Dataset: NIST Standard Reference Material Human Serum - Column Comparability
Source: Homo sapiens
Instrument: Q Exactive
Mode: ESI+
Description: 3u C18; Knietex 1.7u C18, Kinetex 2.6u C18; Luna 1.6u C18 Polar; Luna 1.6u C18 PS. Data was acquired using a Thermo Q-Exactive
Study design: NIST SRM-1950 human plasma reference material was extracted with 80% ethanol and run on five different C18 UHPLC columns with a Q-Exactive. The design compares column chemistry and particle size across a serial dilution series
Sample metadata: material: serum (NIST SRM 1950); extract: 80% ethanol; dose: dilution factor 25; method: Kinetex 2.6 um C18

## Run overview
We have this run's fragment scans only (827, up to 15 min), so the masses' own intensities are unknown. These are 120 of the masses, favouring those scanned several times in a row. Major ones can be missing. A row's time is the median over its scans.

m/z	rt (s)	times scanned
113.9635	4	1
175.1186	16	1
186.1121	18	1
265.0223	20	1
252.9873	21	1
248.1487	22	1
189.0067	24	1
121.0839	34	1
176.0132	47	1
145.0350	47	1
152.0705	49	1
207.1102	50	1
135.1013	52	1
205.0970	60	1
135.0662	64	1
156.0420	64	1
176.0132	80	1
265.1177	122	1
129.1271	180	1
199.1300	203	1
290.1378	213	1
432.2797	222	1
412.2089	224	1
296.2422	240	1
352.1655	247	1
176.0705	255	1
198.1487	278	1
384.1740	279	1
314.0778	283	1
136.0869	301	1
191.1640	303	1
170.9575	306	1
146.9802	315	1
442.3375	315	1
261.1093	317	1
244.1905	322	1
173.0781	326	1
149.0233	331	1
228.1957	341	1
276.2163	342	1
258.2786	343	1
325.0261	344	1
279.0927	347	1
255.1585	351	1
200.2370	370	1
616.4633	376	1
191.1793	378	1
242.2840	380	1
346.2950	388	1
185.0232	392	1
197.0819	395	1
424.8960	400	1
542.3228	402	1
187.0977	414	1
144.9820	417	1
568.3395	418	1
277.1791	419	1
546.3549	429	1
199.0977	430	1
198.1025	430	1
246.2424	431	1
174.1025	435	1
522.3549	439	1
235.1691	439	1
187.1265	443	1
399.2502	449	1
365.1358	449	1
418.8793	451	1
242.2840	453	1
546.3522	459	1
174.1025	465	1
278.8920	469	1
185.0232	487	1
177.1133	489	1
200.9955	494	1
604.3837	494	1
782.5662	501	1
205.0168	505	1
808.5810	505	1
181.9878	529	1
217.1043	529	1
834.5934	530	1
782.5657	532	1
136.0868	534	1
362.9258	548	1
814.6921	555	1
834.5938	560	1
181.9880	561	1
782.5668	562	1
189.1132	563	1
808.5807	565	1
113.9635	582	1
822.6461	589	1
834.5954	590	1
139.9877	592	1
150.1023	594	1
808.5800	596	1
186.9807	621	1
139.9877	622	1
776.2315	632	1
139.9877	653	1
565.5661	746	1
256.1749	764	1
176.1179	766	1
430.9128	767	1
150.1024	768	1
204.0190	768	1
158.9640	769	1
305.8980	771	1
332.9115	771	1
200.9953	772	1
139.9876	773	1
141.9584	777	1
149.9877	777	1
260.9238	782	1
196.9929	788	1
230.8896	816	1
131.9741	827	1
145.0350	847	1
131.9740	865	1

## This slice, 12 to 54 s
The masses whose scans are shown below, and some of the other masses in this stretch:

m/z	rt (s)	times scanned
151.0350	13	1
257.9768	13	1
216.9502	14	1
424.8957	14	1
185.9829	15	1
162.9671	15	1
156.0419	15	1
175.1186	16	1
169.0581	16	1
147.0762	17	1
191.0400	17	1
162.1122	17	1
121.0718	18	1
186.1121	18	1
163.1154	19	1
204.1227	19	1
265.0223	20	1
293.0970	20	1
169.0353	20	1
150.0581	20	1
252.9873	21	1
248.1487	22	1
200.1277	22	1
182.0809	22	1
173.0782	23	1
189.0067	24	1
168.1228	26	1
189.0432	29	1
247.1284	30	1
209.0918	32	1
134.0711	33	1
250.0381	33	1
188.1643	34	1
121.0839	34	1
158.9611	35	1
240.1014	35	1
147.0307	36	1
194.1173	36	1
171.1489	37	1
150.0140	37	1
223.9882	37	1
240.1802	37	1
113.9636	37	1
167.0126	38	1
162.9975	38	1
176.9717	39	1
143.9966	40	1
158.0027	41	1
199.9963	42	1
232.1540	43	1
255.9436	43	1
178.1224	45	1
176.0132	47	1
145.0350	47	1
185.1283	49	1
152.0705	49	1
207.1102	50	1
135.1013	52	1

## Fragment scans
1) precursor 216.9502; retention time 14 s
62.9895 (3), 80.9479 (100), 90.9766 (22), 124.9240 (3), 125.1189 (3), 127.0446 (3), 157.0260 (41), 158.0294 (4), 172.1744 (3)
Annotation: Likely inorganic or metal-containing ion. This scan alone may not settle the call. (p = 0.78)

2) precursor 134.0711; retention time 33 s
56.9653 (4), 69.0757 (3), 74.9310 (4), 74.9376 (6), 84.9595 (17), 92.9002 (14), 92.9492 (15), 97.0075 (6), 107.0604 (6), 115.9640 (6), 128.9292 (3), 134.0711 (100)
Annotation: Best ion formula, uncertain: C7H8N3+. The call may need more than this one scan.

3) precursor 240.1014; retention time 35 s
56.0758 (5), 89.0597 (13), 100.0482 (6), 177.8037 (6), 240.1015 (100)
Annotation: Best ion formula, uncertain: C15H14NO2+.

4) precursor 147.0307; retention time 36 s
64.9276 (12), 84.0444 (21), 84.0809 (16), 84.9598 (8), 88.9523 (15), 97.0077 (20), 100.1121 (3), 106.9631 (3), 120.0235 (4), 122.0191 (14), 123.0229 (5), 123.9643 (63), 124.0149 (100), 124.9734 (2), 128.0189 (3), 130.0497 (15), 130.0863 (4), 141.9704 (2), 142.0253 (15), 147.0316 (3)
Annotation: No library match. No formula scored well.

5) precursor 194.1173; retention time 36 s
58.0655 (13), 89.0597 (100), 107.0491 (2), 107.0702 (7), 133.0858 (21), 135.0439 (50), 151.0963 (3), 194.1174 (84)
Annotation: Best ion formula, uncertain: C11H16NO2+. (p = 0.66).
Assigned peaks: 58.0655 = C3H8N+; 135.0439 = C8H7O2+ loss of C3H9N; 194.1174 = C11H16NO2+ (precursor)
Ranked candidates for C11H16NO2 [M]+: (3-carboxyphenyl)methyl-trimethylazanium, C[N+](C)(C)Cc1cccc(C(=O)O)c1, p=27%; (4-carboxyphenyl)methyl-trimethylazanium, C[N+](C)(C)Cc1ccc(C(=O)O)cc1, p=5%; other, p=68%

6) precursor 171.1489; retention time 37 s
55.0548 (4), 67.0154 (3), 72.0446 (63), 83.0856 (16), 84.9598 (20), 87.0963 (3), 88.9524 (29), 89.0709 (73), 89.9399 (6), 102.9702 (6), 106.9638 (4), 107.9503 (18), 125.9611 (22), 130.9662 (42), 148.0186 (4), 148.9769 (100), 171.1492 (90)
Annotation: Best ion formula, uncertain: C9H19N2O+.

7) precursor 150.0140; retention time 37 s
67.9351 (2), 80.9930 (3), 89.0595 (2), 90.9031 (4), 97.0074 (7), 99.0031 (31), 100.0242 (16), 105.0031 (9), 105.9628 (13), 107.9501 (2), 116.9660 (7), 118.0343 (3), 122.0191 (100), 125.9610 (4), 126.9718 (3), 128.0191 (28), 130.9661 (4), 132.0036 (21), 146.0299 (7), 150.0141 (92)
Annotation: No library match. No formula scored well. Losses from the precursor: H2O to 132.0036, CO to 122.0191.

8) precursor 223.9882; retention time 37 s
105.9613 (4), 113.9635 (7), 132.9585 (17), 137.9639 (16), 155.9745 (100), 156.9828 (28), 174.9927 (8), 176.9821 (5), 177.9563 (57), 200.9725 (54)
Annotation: Likely inorganic or metal-containing ion. (p = 0.80)

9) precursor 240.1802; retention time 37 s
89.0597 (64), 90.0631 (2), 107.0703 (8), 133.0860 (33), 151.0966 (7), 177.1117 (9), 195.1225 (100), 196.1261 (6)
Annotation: [M+NH4]+ of C10H22O5, probably 3,6,9,12-Tetraoxatetradecan-1-ol, CCOCCOCCOCCOCCO. (p = 0.73). Likely class: Organooxygen compounds.
Assigned peaks: 89.0597 = C4H9O2+; 107.0703 = C4H11O3+ (*OCCOCCO); 151.0966 = C6H15O4+ (*OCCOCCOCCO); 177.1117 = C8H17O4+; 195.1225 = C8H19O5+ loss of C2H7N
Ranked candidates for C10H22O5 [M+NH4]+: 3,6,9,12-Tetraoxatetradecan-1-ol, CCOCCOCCOCCOCCO, p=73%; other, p=27%

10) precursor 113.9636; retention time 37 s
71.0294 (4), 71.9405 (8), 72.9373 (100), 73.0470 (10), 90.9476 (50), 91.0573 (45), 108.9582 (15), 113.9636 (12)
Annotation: Likely iron adduct ion: FeC2H4NO+. (p = 0.97)

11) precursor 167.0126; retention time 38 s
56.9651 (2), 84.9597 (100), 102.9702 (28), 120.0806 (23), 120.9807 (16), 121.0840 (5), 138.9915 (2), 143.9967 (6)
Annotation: Likely calcium adduct ion: CaC5H7N2O2+. (p = 0.86)

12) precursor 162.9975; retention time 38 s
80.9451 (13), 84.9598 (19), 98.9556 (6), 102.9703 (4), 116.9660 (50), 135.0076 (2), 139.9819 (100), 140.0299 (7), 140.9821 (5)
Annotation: Likely inorganic or metal-containing ion. This scan alone may not settle the call. (p = 0.76)

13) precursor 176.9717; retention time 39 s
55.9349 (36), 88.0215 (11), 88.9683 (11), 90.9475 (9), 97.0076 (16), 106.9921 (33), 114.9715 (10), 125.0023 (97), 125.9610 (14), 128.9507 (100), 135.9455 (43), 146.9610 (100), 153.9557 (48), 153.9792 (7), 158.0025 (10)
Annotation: Likely inorganic or metal-containing ion. (p = 0.80)

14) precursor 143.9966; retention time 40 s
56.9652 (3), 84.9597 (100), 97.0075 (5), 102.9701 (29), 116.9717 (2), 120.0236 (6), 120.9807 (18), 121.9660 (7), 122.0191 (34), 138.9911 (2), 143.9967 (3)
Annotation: Likely inorganic or metal-containing ion. This scan alone may not settle the call. (p = 0.78)

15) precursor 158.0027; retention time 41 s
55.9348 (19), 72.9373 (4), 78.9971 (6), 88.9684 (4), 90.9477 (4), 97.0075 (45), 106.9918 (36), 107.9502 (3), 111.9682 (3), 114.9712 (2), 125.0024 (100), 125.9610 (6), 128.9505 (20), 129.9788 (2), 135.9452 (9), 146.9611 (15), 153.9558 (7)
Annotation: Likely inorganic or metal-containing ion. This scan alone may not settle the call. (p = 0.78)

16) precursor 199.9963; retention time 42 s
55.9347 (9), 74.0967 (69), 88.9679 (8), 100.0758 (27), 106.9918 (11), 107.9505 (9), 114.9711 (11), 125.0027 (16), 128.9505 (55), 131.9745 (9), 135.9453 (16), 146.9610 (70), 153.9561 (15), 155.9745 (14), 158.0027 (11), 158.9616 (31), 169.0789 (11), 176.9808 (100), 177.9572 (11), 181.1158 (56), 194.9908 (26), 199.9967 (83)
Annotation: Likely inorganic or metal-containing ion. (p = 0.80)

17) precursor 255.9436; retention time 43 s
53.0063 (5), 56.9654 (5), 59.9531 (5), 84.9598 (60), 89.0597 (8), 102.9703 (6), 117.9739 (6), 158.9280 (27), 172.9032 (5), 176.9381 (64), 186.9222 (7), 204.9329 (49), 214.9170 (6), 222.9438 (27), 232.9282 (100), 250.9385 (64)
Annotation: Likely inorganic or metal-containing ion. (p = 0.80)

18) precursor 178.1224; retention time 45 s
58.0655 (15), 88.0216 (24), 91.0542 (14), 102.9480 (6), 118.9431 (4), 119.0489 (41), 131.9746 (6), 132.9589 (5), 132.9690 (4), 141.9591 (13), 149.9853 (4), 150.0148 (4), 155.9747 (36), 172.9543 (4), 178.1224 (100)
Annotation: The ion is C11H16NO+.

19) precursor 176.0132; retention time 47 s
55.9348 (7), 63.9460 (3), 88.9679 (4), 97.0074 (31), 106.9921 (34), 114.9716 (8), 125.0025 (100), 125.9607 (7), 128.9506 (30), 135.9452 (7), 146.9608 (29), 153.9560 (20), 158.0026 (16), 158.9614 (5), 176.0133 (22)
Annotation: Likely inorganic or metal-containing ion. This scan alone may not settle the call. (p = 0.78)

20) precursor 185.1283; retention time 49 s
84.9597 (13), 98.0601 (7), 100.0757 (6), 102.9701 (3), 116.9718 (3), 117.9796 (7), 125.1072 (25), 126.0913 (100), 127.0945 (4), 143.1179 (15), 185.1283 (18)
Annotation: [M+H]+ of C9H16N2O2; a weak lead is N-[3-(2-oxopyrrolidin-1-yl)propyl]acetamide, CC(=O)NCCCN1CCCC1=O or something close to it. (p = 0.51).
Assigned peaks: 98.0601 = C5H8NO+ loss of C4H9NO; 100.0757 = C5H10NO+ loss of C4H7NO; 125.1072 = C7H13N2+ loss of C2H4O2; 126.0913 = C7H12NO+ loss of C2H5NO; 143.1179 = C7H15N2O+ loss of C2H2O; 185.1283 = C9H17N2O2+ (precursor)
Ranked candidates for C9H16N2O2 [M+H]+: N-[3-(2-oxopyrrolidin-1-yl)propyl]acetamide, CC(=O)NCCCN1CCCC1=O, p=38%; other, p=62%

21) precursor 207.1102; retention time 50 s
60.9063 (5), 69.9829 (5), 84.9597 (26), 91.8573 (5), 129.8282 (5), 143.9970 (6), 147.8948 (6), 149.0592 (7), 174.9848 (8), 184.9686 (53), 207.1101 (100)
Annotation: Comes out with scan 20, and together they fit one molecule, C9H16N2O2, as [M+H]+ there and [M+Na]+ here. So this ion is probably C9H16N2NaO2+.

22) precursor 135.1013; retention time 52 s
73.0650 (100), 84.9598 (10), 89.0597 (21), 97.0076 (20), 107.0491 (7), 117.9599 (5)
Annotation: [M+H]+ of C6H14O3, probably 2-(2-Ethoxyethoxy)ethanol, CCOCCOCCO. (p = 0.78). Likely class: Organooxygen compounds.
Assigned peaks: 73.0650 = C4H9O+ (*CCOCC); 89.0597 = C4H9O2+ loss of C2H6O
Ranked candidates for C6H14O3 [M+H]+: 2-(2-Ethoxyethoxy)ethanol, CCOCCOCCO, p=78%; other, p=22%

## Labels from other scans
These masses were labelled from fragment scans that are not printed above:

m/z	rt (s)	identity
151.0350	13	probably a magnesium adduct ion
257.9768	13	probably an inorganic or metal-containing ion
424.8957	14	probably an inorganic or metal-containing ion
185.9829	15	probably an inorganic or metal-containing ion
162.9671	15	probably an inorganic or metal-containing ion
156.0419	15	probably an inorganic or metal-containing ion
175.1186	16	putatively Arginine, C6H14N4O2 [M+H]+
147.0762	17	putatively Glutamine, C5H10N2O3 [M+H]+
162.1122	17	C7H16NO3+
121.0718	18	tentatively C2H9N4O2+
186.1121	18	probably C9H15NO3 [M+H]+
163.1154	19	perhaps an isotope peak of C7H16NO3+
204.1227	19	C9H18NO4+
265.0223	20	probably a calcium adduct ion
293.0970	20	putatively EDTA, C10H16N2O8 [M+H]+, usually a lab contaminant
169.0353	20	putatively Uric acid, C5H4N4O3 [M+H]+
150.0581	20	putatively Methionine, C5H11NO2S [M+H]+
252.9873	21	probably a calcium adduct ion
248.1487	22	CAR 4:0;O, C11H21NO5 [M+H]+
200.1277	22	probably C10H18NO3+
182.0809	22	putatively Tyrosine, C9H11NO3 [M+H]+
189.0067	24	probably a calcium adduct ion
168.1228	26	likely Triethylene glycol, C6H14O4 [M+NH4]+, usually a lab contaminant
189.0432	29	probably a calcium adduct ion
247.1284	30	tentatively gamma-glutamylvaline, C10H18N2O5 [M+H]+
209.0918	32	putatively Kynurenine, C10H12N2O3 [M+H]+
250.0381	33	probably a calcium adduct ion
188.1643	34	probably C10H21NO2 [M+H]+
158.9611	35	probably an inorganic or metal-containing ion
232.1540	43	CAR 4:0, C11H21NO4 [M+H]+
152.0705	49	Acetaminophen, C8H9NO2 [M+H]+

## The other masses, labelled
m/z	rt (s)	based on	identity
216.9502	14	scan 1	probably an inorganic or metal-containing ion
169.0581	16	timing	probably [M+Na]+ of the molecule that gives 147.0762 (putatively Glutamine)
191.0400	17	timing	probably [M+2Na-H]+ of the molecule that gives 147.0762 (putatively Glutamine)
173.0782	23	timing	probably [M+Na]+ of the molecule that gives 168.1228 (likely Triethylene glycol), usually a lab contaminant
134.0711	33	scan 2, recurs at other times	tentatively C7H8N3+ (perhaps background, or a peak's tail)
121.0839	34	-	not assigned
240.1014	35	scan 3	tentatively C15H14NO2+
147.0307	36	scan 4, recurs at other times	not assigned (perhaps background, or a peak's tail)
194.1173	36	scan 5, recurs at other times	tentatively C11H16NO2+ (perhaps background, or a peak's tail)
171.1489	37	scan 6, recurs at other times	tentatively C9H19N2O+ (perhaps background, or a peak's tail)
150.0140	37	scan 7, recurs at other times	not assigned (perhaps background, or a peak's tail)
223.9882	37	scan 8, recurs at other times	probably an inorganic or metal-containing ion (perhaps background, or a peak's tail)
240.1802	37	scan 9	likely 3,6,9,12-Tetraoxatetradecan-1-ol, C10H22O5 [M+NH4]+, usually a lab contaminant
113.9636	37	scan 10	probably an iron adduct ion
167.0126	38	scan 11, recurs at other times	probably a calcium adduct ion (perhaps background, or a peak's tail)
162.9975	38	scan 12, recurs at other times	probably an inorganic or metal-containing ion (perhaps background, or a peak's tail)
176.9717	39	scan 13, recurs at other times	probably an inorganic or metal-containing ion (perhaps background, or a peak's tail)
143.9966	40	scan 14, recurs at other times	probably an inorganic or metal-containing ion (perhaps background, or a peak's tail)
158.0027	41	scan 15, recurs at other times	probably an inorganic or metal-containing ion (perhaps background, or a peak's tail)
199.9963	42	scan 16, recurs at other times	probably an inorganic or metal-containing ion (perhaps background, or a peak's tail)
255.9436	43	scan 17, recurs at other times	probably an inorganic or metal-containing ion (perhaps background, or a peak's tail)
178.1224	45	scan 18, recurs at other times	probably C11H16NO+ (perhaps background, or a peak's tail)
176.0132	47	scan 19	probably an inorganic or metal-containing ion
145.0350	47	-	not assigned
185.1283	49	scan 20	tentatively N-[3-(2-oxopyrrolidin-1-yl)propyl]acetamide or an isomer, C9H16N2O2 [M+H]+
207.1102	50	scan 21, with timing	probably [M+Na]+ of the molecule that gives 185.1283 (tentatively N-[3-(2-oxopyrrolidin-1-yl)propyl]acetamide or an isomer)
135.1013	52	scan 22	likely 2-(2-Ethoxyethoxy)ethanol, C6H14O3 [M+H]+, usually a lab contaminant

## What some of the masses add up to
- At 17 s, 3 masses probably come from one molecule, putatively Glutamine (C5H10N2O3): 147.0762 [M+H]+, 169.0581 [M+Na]+ and 191.0400 [M+2Na-H]+.
- At 26 s, 2 masses probably come from one molecule, likely Triethylene glycol (C6H14O4), usually a lab contaminant: 168.1228 [M+NH4]+ and 173.0782 [M+Na]+.
- At 49 s, 2 masses probably come from one molecule, tentatively N-[3-(2-oxopyrrolidin-1-yl)propyl]acetamide or an isomer (C9H16N2O2): 185.1283 [M+H]+ and 207.1102 [M+Na]+.